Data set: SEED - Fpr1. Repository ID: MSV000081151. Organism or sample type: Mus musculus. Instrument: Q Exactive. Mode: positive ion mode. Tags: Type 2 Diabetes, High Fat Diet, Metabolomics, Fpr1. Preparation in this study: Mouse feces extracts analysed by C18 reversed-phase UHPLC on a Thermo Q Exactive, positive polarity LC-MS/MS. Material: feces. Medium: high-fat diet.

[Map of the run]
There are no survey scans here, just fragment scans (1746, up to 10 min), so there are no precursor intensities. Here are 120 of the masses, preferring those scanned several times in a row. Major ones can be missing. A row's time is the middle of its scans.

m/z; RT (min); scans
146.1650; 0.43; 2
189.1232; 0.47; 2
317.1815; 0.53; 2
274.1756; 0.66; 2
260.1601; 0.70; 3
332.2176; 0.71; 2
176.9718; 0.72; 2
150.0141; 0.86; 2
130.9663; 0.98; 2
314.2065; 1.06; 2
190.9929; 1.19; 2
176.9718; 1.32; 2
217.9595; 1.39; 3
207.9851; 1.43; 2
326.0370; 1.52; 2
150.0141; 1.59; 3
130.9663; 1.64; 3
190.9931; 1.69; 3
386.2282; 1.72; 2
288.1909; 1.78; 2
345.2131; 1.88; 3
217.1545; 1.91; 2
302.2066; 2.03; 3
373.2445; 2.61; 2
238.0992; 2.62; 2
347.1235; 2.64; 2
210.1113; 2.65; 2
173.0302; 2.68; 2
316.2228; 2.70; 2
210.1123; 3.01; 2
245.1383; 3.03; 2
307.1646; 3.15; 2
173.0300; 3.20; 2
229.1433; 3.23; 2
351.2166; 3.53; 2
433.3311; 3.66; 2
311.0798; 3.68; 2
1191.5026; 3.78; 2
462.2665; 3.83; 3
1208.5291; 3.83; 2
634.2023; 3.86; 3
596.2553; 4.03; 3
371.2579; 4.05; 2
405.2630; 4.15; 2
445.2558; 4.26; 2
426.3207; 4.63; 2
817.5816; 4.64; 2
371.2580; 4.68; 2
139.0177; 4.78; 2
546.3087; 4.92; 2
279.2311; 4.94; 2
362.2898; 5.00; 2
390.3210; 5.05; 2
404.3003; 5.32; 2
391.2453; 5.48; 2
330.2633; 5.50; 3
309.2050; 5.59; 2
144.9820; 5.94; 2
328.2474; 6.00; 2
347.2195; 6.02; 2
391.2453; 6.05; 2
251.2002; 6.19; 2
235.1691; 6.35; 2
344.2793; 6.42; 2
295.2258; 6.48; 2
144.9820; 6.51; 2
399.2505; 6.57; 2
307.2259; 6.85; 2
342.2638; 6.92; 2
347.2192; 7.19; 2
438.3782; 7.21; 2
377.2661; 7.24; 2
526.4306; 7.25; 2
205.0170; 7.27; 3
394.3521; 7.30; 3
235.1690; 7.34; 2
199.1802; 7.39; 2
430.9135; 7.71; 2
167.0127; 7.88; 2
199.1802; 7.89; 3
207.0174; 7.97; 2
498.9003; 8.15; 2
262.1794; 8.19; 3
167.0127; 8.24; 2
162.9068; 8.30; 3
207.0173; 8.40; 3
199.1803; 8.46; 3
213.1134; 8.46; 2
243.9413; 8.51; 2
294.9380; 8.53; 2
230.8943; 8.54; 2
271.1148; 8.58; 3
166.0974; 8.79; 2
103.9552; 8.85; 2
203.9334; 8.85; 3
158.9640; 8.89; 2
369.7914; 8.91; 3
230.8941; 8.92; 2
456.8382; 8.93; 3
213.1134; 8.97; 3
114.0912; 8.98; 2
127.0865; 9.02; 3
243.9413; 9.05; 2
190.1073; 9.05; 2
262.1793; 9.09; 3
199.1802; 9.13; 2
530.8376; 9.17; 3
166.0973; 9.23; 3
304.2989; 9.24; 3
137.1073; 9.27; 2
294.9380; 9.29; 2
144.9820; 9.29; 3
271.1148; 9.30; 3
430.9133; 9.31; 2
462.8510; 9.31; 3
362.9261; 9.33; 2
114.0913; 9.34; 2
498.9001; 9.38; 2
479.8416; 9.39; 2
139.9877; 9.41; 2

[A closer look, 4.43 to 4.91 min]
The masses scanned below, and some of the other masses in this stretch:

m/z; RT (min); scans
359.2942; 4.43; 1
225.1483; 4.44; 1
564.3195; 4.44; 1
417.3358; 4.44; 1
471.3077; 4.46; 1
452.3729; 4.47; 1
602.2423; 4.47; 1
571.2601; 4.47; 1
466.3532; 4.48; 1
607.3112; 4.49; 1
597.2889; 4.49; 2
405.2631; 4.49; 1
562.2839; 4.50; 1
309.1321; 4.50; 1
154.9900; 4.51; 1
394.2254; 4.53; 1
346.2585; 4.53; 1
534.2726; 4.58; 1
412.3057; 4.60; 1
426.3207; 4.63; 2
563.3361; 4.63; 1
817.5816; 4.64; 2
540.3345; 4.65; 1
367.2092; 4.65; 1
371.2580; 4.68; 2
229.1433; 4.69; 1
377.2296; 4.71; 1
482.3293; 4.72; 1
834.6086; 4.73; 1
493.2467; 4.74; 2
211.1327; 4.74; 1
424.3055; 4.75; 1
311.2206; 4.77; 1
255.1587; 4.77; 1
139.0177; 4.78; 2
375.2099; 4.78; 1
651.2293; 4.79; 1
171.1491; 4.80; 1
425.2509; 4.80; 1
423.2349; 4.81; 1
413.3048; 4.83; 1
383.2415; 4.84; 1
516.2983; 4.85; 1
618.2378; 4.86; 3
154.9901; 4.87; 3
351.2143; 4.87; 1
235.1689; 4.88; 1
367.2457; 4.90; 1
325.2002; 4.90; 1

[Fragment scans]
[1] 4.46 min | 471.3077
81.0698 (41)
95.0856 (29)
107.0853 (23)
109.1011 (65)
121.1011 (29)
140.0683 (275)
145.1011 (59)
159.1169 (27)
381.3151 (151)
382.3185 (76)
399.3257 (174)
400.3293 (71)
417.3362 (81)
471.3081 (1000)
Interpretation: Tentative composition C27H44NaO5+.
Peak formulas, by exact mass: 471.3081 C27H44NaO5+ (precursor); 159.1169 C12H15+; 145.1011 C11H13+; 121.1011 C9H13+; 109.1011 C8H13+; 107.0853 C8H11+; 95.0856 C7H11+; 81.0698 C6H9+
Ranked candidates for C27H44O5 [M+Na]+: CC(=CCCC(C)C1CCC2C3C(O)CC4CC(O)CCC4(C)C3CC(O)C12C)C(=O)O: 0.15; 2-Deoxyecdysone, CC(C(O)CCC(C)(C)O)C1CCC2(O)C3=CC(=O)C4CC(O)CCC4(C)C3CCC12C: 0.06; something else: 0.79

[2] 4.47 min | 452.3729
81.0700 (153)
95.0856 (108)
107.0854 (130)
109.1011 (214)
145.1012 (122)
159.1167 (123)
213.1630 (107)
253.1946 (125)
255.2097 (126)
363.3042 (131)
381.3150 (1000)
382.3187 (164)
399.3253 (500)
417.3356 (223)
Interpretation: Ion C27H50NO4+, likely [M+NH4]+ of C27H46O4; structure open. Likely class: Steroids and steroid derivatives.
Peak formulas, by exact mass: 417.3356 C27H45O3+ (H2O + NH3 lost); 399.3253 C27H43O2+ (2 H2O + NH3 lost); 381.3150 C27H41O+; 363.3042 C27H39+; 213.1630 C16H21+; 159.1167 C12H15+; 145.1012 C11H13+; 109.1011 C8H13+; 107.0854 C8H11+; 95.0856 C7H11+; 81.0700 C6H9+
Ranked candidates for C27H46O4 [M+NH4]+: 3alpha,7alpha,12alpha-trihydroxy-5beta-cholestan-26-al, CC(C=O)CCCC(C)C1CCC2C3C(O)CC4CC(O)CCC4(C)C3CC(O)C12C: 0.12; 5-Cholestene-3beta,7alpha,12alpha,25-tetrol, CC(CCCC(C)(C)O)C1CCC2C3C(O)C=C4CC(O)CCC4(C)C3CC(O)C12C: 0.04; CC(CCC(O)C(C)(C)O)C1CCC2C3C(O)CC4CC(=O)CCC4(C)C3CCC12C: 0.03; something else: 0.81

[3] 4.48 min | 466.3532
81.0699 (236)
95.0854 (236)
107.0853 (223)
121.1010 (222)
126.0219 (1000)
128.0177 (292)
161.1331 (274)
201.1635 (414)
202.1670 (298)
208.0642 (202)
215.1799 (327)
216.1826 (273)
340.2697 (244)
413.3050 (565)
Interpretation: Tentative composition C27H48NO5+.
Peak formulas, by exact mass: 413.3050 C27H41O3+ (2 H2O + NH3 lost); 215.1799 C16H23+; 201.1635 C15H21+; 161.1331 C12H17+; 121.1010 C9H13+; 107.0853 C8H11+; 95.0854 C7H11+; 81.0699 C6H9+

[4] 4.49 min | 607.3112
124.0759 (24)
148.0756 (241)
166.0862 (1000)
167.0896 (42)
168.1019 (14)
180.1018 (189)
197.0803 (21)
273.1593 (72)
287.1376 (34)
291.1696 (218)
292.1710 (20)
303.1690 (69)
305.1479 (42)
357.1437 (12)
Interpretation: Ion formula C33H43N4O7+; adduct and structure open. Likely class: Tetrapyrroles and derivatives.
Peak formulas, by exact mass: 303.1690 C17H23N2O3+; 291.1696 C16H23N2O3+; 273.1593 C16H21N2O2+; 180.1018 C10H14NO2+; 166.0862 C9H12NO2+; 148.0756 C9H10NO+

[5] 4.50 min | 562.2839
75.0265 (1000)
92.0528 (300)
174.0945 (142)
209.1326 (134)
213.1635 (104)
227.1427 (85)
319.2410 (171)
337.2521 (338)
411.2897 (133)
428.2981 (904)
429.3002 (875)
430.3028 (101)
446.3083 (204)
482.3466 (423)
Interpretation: Ion C27H48NO7S2+, likely [M+H]+ of C27H47NO7S2; structure open.
Peak formulas, by exact mass: 482.3466 C27H48NO6+ (OS2 lost); 337.2521 C24H33O+; 319.2410 C24H31+; 227.1427 C16H19O+; 213.1635 C16H21+; 209.1326 C16H17+; 174.0945 C8H16NOS+; 92.0528 C3H10NS+; 75.0265 C3H7S+
Ranked candidates for C27H47NO7S2 [M+H]+: CSCCNC(=O)CCC(C)C1CCC2C3C(O)CC4CC(OS(=O)(=O)O)CCC4(C)C3CC(O)C12C (in silico): 0.12; CSCCNC(=O)CCC(C)C1CCC2C3C(OS(=O)(=O)O)CC4CC(O)CCC4(C)C3CC(O)C12C (in silico): 0.04; something else: 0.84

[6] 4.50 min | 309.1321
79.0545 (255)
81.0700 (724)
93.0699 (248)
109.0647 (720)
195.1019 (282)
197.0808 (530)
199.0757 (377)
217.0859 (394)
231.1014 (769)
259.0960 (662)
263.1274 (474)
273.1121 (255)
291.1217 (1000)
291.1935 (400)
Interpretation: Ion formula C16H21O6+; adduct and structure open.
Peak formulas, by exact mass: 291.1217 C16H19O5+ (H2O lost); 273.1121 C16H17O4+ (2 H2O lost); 263.1274 C15H19O4+ (CH2O2 lost); 259.0960 C15H15O4+; 231.1014 C14H15O3+ (C2H6O3 lost); 217.0859 C13H13O3+ (C3H8O3 lost); 199.0757 C13H11O2+; 197.0808 C10H13O4+; 195.1019 C11H15O3+; 109.0647 C7H9O+; 93.0699 C7H9+; 81.0700 C6H9+; 79.0545 C6H7+

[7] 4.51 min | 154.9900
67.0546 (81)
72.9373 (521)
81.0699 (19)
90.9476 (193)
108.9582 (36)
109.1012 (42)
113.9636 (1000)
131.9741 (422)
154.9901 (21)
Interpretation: Reads as inorganic or metal-containing ion.

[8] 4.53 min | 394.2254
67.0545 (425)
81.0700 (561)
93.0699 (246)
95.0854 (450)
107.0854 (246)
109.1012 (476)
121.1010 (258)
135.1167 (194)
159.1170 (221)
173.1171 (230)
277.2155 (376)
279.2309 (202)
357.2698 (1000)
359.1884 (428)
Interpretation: Ion C18H36NO6S+, likely [M+NH4]+ of C18H32O6S; structure open.
Peak formulas, by exact mass: 359.1884 C18H31O5S+ (H2O + NH3 lost); 173.1171 C9H17O3+; 159.1170 C12H15+; 135.1167 C10H15+; 121.1010 C9H13+; 109.1012 C8H13+; 107.0854 C8H11+; 95.0854 C7H11+; 93.0699 C7H9+; 81.0700 C6H9+; 67.0545 C5H7+

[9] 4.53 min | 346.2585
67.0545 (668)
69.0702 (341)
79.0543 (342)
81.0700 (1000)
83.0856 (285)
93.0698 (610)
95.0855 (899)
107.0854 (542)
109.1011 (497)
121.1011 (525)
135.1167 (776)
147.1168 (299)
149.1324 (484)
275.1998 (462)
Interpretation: Ion C18H36NO5+, likely [M+NH4]+ of C18H32O5; structure open.
Peak formulas, by exact mass: 275.1998 C18H27O2+; 149.1324 C11H17+; 147.1168 C11H15+; 135.1167 C10H15+; 121.1011 C9H13+; 109.1011 C8H13+; 107.0854 C8H11+; 95.0855 C7H11+; 93.0698 C7H9+; 83.0856 C6H11+; 81.0700 C6H9+; 79.0543 C6H7+; 69.0702 C5H9+; 67.0545 C5H7+

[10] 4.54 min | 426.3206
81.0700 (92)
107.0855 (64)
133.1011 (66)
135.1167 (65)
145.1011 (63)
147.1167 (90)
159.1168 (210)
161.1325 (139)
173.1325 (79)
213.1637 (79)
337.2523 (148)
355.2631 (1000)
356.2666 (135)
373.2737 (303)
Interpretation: [M+NH4]+ of C24H40O5, probably Muricholic acid, CC(CCC(=O)O)C1CCC2C3C(O)C(O)C4CC(O)CCC4(C)C3CCC12C.
Peak formulas, by exact mass: 373.2737 C24H37O3+ (2 H2O + NH3 lost); 355.2631 C24H35O2+; 337.2523 C24H33O+; 213.1637 C16H21+; 173.1325 C13H17+; 161.1325 C12H17+; 159.1168 C12H15+; 147.1167 C11H15+; 145.1011 C11H13+; 135.1167 C10H15+; 133.1011 C10H13+; 107.0855 C8H11+; 81.0700 C6H9+
Ranked candidates for C24H40O5 [M+NH4]+: Muricholic acid, CC(CCC(=O)O)C1CCC2C3C(O)C(O)C4CC(O)CCC4(C)C3CCC12C: 0.73; CC(CCC(=O)O)C1CCC2C3C(O)CC4CC(O)CCC4(C)C3C(O)CC12C: 0.05; something else: 0.22

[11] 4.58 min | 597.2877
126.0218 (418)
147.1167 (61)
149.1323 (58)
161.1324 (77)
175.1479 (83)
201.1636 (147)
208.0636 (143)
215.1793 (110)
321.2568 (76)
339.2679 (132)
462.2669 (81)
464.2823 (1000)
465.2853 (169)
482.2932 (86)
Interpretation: Ion formula C26H49N2O9S2+; adduct and structure open. A better scan would help confirm this.

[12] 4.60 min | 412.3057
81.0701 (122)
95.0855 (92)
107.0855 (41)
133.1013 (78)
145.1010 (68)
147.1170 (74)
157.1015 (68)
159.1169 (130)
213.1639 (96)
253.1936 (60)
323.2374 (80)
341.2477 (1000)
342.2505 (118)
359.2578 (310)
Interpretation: Tentatively Norcholic acid, CC(CC(=O)O)C1CCC2C3C(O)CC4CC(O)CCC4(C)C3CC(O)C12C (C23H38O5, [M+NH4]+).
Peak formulas, by exact mass: 359.2578 C23H35O3+ (2 H2O + NH3 lost); 341.2477 C23H33O2+; 323.2374 C23H31O+; 213.1639 C16H21+; 159.1169 C12H15+; 157.1015 C12H13+; 147.1170 C11H15+; 145.1010 C11H13+; 133.1013 C10H13+; 107.0855 C8H11+; 95.0855 C7H11+; 81.0701 C6H9+
Ranked candidates for C23H38O5 [M+NH4]+: Norcholic acid, CC(CC(=O)O)C1CCC2C3C(O)CC4CC(O)CCC4(C)C3CC(O)C12C: 0.52; CC(CCC(=O)O)C1CCC2C1C(O)CC1C2C(O)CC2CC(O)CCC21C: 0.08; CC(CCC(=O)O)C1CCC2C3C(O)CC4CC(O)CCC4C3CC(O)C12C: 0.05; Noravicholic acid, CC(CC(=O)O)C1C(O)CC2C3C(O)CC4CC(O)CCC4(C)C3CCC21C: 0.04; CC(CCC(=O)O)C1C(O)CC2C1CCC1C2C(O)CC2CC(O)CCC21C: 0.04; something else: 0.27

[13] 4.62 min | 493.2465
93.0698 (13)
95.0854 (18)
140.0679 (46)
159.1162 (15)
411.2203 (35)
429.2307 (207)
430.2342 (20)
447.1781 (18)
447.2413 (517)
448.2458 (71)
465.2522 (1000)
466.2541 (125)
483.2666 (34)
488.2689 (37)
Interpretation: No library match. No confident formula. Mass differences fit CO to 465.2522, CH2O2 to 447.2413, CH2O2 + H2O to 429.2307.

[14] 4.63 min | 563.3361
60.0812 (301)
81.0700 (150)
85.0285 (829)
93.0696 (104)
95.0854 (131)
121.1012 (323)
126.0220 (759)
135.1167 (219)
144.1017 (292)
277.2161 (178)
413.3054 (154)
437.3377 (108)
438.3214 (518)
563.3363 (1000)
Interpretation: Ion C27H51N2O8S+, likely [M+H]+ of C27H50N2O8S; structure open.
Peak formulas, by exact mass: 563.3363 C27H51N2O8S+ (precursor); 438.3214 C25H44NO5+; 437.3377 C25H45N2O4+; 277.2161 C18H29O2+; 144.1017 C7H14NO2+; 135.1167 C10H15+; 126.0220 C2H8NO3S+; 121.1012 C9H13+; 95.0854 C7H11+; 93.0696 C7H9+; 85.0285 C4H5O2+; 81.0700 C6H9+; 60.0812 C3H10N+
Ranked candidates for C27H50N2O8S [M+H]+: C[N+](C)(C)CC(CC(=O)[O-])OC(=O)CCCCCCCC=CCCCCCCCC(=O)NCCS(=O)(=O)O (in silico): 0.19; something else: 0.81

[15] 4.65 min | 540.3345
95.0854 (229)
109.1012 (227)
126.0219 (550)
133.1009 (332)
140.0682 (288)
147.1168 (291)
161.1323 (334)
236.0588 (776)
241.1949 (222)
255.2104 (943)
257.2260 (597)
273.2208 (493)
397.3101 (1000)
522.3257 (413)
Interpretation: Ion formula C29H50NO6S+; adduct and structure open.
Peak formulas, by exact mass: 522.3257 C29H48NO5S+ (H2O lost); 397.3101 C27H41O2+; 273.2208 C19H29O+; 257.2260 C19H29+; 255.2104 C19H27+; 241.1949 C18H25+; 236.0588 C8H14NO5S+; 161.1323 C12H17+; 147.1168 C11H15+; 133.1009 C10H13+; 126.0219 C2H8NO3S+; 109.1012 C8H13+; 95.0854 C7H11+

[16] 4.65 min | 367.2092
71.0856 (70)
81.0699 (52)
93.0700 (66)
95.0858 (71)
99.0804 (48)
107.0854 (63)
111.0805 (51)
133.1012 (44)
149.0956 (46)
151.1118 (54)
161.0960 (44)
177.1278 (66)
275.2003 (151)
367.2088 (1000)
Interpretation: Tentative composition C18H32NaO6+. This ion alone may not settle the call.
Peak formulas, by exact mass: 367.2088 C18H32NaO6+ (precursor); 275.2003 C18H27O2+; 177.1278 C12H17O+; 161.0960 C11H13O+; 151.1118 C10H15O+; 149.0956 C10H13O+; 133.1012 C10H13+; 111.0805 C7H11O+; 107.0854 C8H11+; 99.0804 C6H11O+; 95.0858 C7H11+; 93.0700 C7H9+; 81.0699 C6H9+; 71.0856 C5H11+

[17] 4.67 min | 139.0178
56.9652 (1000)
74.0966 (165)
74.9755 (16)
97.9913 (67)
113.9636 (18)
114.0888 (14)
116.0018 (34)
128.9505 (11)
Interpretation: Reads as inorganic or metal-containing ion.

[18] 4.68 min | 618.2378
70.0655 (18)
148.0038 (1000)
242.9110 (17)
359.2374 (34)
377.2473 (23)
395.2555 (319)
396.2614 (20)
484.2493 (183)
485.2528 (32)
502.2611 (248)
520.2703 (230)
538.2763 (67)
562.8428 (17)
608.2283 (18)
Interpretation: Tentatively 3-Sulfocholyltaurine, CC(CCC(=O)NCCS(=O)(=O)O)C1CCC2C3C(O)CC4CC(OS(=O)(=O)O)CCC4(C)C3CC(O)C12C or a related isomer (C26H45NO10S2, [M+Na]+).
Peak formulas, by exact mass: 520.2703 C26H43NNaO6S+ (H2O4S lost); 484.2493 C25H40O7S+•
Ranked candidates for C26H45NO10S2 [M+Na]+: 3-Sulfocholyltaurine, CC(CCC(=O)NCCS(=O)(=O)O)C1CCC2C3C(O)CC4CC(OS(=O)(=O)O)CCC4(C)C3CC(O)C12C: 0.14; CC(CCC(=O)NCCS(=O)(=O)O)C1CCC2C3C(OS(=O)(=O)O)CC4CC(O)CCC4(C)C3CC(O)C12C: 0.09; CC(CCC(=O)NCCS(=O)(=O)O)C1CCC2C3C(OS(=O)(=O)O)C(O)C4CC(O)CCC4(C)C3CCC12C: 0.07; something else: 0.70

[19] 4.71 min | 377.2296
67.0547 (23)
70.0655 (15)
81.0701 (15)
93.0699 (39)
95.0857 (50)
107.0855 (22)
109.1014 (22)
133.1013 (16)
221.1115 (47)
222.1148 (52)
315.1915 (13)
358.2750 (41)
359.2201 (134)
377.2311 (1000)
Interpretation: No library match. No confident formula. Mass differences fit H2O to 359.2201. Low-mass fragments fit 133.1013 C10H13+, 109.1014 C8H13+, 107.0855 C8H11+, 95.0857 C7H11+, 93.0699 C7H9+, 81.0701 C6H9+, 70.0655 C4H8N+, 67.0547 C5H7+.

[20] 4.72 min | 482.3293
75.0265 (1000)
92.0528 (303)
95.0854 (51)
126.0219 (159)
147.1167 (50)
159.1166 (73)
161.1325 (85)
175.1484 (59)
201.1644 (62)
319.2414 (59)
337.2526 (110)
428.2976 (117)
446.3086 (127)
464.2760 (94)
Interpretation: Tentatively CSCCNC(=O)CCC(C)C1CCC2C3C(O)C(O)C4CC(O)CCC4(C)C3CCC12C (C27H47NO4S, [M+H]+). Likely class: Steroids and steroid derivatives.
Peak formulas, by exact mass: 446.3086 C27H44NO2S+ (2 H2O lost); 428.2976 C27H42NOS+ (3 H2O lost); 337.2526 C24H33O+; 319.2414 C24H31+; 201.1644 C15H21+; 175.1484 C13H19+; 161.1325 C12H17+; 159.1166 C12H15+; 147.1167 C11H15+; 126.0219 C2H8NO3S+; 95.0854 C7H11+; 92.0528 C3H10NS+; 75.0265 C3H7S+
Ranked candidates for C27H47NO4S [M+H]+: CSCCNC(=O)CCC(C)C1CCC2C3C(O)C(O)C4CC(O)CCC4(C)C3CCC12C: 0.55; CSCCNC(=O)CCC(C)C1CCC2C3C(O)CC4CC(O)CCC4(C)C3CC(O)C12C: 0.17; something else: 0.28

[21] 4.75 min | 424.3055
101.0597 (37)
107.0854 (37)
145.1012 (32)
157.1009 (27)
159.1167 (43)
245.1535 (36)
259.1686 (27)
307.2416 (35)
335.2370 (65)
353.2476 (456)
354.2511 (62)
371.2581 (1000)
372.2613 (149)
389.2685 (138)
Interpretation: Likely 3-alpha-7-beta-12-keto, CC(CCC(=O)O)C1CCC2C3C(O)CC4CC(O)CCC4(C)C3CC(=O)C12C or a close isomer (C24H38O5, [M+NH4]+).
Peak formulas, by exact mass: 389.2685 C24H37O4+ (H2O + NH3 lost); 371.2581 C24H35O3+ (2 H2O + NH3 lost); 353.2476 C24H33O2+; 335.2370 C24H31O+; 159.1167 C12H15+
Ranked candidates for C24H38O5 [M+NH4]+: 3-alpha-7-beta-12-keto, CC(CCC(=O)O)C1CCC2C3C(O)CC4CC(O)CCC4(C)C3CC(=O)C12C: 0.29; CC(CCC(=O)O)C1CCC2C3C(=O)C(O)C4CC(O)CCC4(C)C3CCC12C: 0.05; 3alpha,12beta-Dihydroxy-11-oxo-5beta-cholan-24-oic Acid, CC(CCC(=O)O)C1CCC2C3CCC4CC(O)CCC4(C)C3C(=O)C(O)C12C: 0.04; CC(CCC(=O)O)C1CCC2C3OC(=O)CC4CC(O)CCC4(C)C3CCC12C: 0.03; CC(CCC(=O)O)C1CC(=O)C2C3CCC4CC(O)CCC4(C)C3CC(O)C12C: 0.03; something else: 0.56

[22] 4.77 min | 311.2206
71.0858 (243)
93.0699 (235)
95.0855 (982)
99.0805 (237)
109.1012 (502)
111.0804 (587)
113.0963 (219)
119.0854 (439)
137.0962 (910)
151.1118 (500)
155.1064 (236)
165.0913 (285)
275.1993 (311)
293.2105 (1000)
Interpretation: Ion formula C18H31O4+; adduct and structure open.
Peak formulas, by exact mass: 293.2105 C18H29O3+ (H2O lost); 275.1993 C18H27O2+ (2 H2O lost); 165.0913 C10H13O2+; 155.1064 C9H15O2+; 151.1118 C10H15O+; 137.0962 C9H13O+; 119.0854 C9H11+; 113.0963 C7H13O+; 111.0804 C7H11O+; 109.1012 C8H13+; 99.0805 C6H11O+; 95.0855 C7H11+; 93.0699 C7H9+; 71.0858 C5H11+

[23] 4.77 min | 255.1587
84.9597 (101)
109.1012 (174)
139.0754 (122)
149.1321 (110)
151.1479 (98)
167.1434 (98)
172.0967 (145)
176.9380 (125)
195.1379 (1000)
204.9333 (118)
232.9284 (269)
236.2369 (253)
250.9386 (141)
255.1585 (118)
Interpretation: Ion C14H23O4+, likely [M+H]+ of C14H22O4; structure open.
Peak formulas, by exact mass: 255.1585 C14H23O4+ (precursor); 195.1379 C12H19O2+ (C2H4O2 lost); 167.1434 C11H19O+ (C3H4O3 lost); 151.1479 C11H19+; 149.1321 C11H17+; 139.0754 C8H11O2+; 109.1012 C8H13+

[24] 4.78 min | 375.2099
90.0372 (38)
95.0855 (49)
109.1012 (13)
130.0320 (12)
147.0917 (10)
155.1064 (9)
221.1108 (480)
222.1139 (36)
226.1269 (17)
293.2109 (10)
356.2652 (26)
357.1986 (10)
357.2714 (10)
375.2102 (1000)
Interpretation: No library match. Tentative formulas, best first: C21H31N2O2S+ 0.76. If right, neutral C21H30N2O2S, [M+H]+. If C21H31N2O2S+: assigned product ions: 221.1108 C12H17N2S+, 95.0855 C7H11+, 90.0372 C3H8NS+.

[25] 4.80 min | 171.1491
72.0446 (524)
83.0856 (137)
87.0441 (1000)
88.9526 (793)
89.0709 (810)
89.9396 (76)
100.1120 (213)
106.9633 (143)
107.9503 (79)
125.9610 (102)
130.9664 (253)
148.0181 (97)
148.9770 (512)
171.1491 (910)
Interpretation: Ion C9H19N2O+, likely [M+H]+ of C9H18N2O; structure open. Some main peaks are unassigned, so the spectrum may be mixed.

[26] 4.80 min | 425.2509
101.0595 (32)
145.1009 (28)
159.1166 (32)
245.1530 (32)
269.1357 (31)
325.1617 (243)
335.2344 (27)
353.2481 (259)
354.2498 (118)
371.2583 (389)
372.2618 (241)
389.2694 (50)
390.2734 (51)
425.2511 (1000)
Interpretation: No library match. No confident formula. Low-mass fragments fit 159.1166 C12H15+, 145.1009 C11H13+, 101.0595 C5H9O2+.

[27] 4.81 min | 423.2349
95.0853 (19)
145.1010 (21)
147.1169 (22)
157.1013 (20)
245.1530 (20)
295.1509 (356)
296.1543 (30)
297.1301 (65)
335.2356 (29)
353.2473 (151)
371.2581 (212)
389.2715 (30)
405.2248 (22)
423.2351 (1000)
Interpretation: Tentative composition C21H36NaO7+. This ion alone may not settle the call.
Peak formulas, by exact mass: 423.2351 C21H36NaO7+ (precursor); 405.2248 C21H34NaO6+ (H2O lost); 297.1301 C13H22NaO6+; 295.1509 C14H24NaO5+; 157.1013 C12H13+; 147.1169 C11H15+; 145.1010 C11H13+; 95.0853 C7H11+

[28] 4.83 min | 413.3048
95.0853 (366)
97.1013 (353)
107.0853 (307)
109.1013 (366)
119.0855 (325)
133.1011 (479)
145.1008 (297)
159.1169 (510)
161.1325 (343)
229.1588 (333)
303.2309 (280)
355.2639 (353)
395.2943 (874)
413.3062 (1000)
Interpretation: Ion formula C27H41O3+; adduct and structure open.
Peak formulas, by exact mass: 413.3062 C27H41O3+ (precursor); 395.2943 C27H39O2+ (H2O lost); 355.2639 C24H35O2+ (C3H6O lost); 303.2309 C20H31O2+; 229.1588 C16H21O+; 161.1325 C12H17+; 159.1169 C12H15+; 145.1008 C11H13+; 133.1011 C10H13+; 119.0855 C9H11+; 109.1013 C8H13+; 107.0853 C8H11+; 97.1013 C7H13+; 95.0853 C7H11+

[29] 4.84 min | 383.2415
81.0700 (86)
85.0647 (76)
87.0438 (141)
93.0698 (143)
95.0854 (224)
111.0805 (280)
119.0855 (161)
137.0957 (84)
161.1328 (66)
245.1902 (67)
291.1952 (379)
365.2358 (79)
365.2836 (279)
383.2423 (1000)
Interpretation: Ion formula C21H35O6+; adduct and structure open. A better scan would help confirm this.
Peak formulas, by exact mass: 383.2423 C21H35O6+ (precursor); 291.1952 C18H27O3+ (C3H8O3 lost); 245.1902 C17H25O+; 161.1328 C12H17+; 137.0957 C9H13O+; 119.0855 C9H11+; 111.0805 C7H11O+; 95.0854 C7H11+; 93.0698 C7H9+; 87.0438 C4H7O2+; 85.0647 C5H9O+; 81.0700 C6H9+

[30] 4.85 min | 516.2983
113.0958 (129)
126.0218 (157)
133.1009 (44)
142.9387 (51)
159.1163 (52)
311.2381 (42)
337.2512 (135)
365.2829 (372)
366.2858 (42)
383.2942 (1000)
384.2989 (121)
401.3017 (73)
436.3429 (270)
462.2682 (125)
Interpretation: Tentative composition C26H46NO7S+.

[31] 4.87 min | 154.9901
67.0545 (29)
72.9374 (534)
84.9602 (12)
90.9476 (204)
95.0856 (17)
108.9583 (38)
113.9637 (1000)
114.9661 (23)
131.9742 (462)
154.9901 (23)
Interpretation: Reads as inorganic or metal-containing ion.

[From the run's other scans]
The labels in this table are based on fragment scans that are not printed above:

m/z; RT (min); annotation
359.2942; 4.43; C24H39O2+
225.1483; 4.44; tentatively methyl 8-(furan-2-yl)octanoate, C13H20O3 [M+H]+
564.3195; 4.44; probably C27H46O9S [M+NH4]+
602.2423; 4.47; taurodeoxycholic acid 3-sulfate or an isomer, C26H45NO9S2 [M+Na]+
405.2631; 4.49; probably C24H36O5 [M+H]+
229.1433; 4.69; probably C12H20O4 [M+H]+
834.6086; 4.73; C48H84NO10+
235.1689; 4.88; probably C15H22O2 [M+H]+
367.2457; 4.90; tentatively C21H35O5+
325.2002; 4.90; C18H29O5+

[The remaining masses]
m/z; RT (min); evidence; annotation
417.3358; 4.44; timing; probably [M+H-H2O]+ of the molecule that gives 452.3729 (C27H46O4)
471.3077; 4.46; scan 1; tentatively C27H44NaO5+
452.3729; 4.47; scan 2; probably C27H46O4 [M+NH4]+
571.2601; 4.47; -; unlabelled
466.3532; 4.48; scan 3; tentatively C27H48NO5+
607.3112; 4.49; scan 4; C33H43N4O7+
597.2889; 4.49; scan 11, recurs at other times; probably C26H49N2O9S2+ (perhaps background, or a peak's tail)
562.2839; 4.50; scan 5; probably C27H47NO7S2 [M+H]+
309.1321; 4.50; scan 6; C16H21O6+
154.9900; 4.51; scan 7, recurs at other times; probably an inorganic or metal-containing ion (perhaps background, or a peak's tail)
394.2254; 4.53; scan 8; probably C18H32O6S [M+NH4]+
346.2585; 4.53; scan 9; probably C18H32O5 [M+NH4]+
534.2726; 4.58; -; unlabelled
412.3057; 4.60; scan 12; tentatively Norcholic acid, C23H38O5 [M+NH4]+
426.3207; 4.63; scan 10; likely Muricholic acid, C24H40O5 [M+NH4]+
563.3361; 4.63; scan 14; probably C27H50N2O8S [M+H]+
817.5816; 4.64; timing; probably [2M+H]+ of the molecule that gives 426.3207 (likely Muricholic acid)
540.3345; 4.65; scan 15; C29H50NO6S+
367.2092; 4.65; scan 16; tentatively C18H32NaO6+
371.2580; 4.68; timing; probably [M+H-2H2O]+ of the molecule that gives 424.3055 (likely 3-alpha-7-beta-12-keto or an isomer)
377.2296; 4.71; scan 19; unlabelled
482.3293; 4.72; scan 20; tentatively CSCCNC(=O)CCC(C)C1CCC2C3C(O)C(O)C4CC(O)CCC4(C)C3CCC12C, C27H47NO4S [M+H]+
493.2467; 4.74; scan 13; unlabelled
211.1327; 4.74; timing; probably [M+H-H2O]+ of the molecule that gives 229.1433 (C12H20O4)
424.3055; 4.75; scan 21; likely 3-alpha-7-beta-12-keto or an isomer, C24H38O5 [M+NH4]+
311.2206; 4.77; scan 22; C18H31O4+
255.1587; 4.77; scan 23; probably C14H22O4 [M+H]+
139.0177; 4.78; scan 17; probably an inorganic or metal-containing ion
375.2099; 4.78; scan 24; unlabelled
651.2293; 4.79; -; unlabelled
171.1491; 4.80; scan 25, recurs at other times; probably C9H18N2O [M+H]+ (the spectrum may be mixed) (perhaps background, or a peak's tail)
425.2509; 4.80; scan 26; unlabelled
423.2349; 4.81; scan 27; tentatively C21H36NaO7+
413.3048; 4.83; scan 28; C27H41O3+
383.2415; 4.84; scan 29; probably C21H35O6+
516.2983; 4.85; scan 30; tentatively C26H46NO7S+
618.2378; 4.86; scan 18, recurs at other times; tentatively 3-Sulfocholyltaurine or an isomer, C26H45NO10S2 [M+Na]+ (perhaps background, or a peak's tail)
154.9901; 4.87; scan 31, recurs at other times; probably an inorganic or metal-containing ion (perhaps background, or a peak's tail)
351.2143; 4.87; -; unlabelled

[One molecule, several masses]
- At 4.47 min, 2 masses probably come from one molecule, C27H46O4: 452.3729 [M+NH4]+ and 417.3358 [M+H-H2O]+.
- At 4.63 min, 2 masses probably come from one molecule, likely Muricholic acid (C24H40O5): 426.3207 [M+NH4]+ and 817.5816 [2M+H]+.
- At 4.69 min, 2 masses probably come from one molecule, C12H20O4: 229.1433 [M+H]+ and 211.1327 [M+H-H2O]+.
- At 4.75 min, 2 masses probably come from one molecule, likely 3-alpha-7-beta-12-keto or an isomer (C24H38O5): 424.3055 [M+NH4]+ and 371.2580 [M+H-2H2O]+.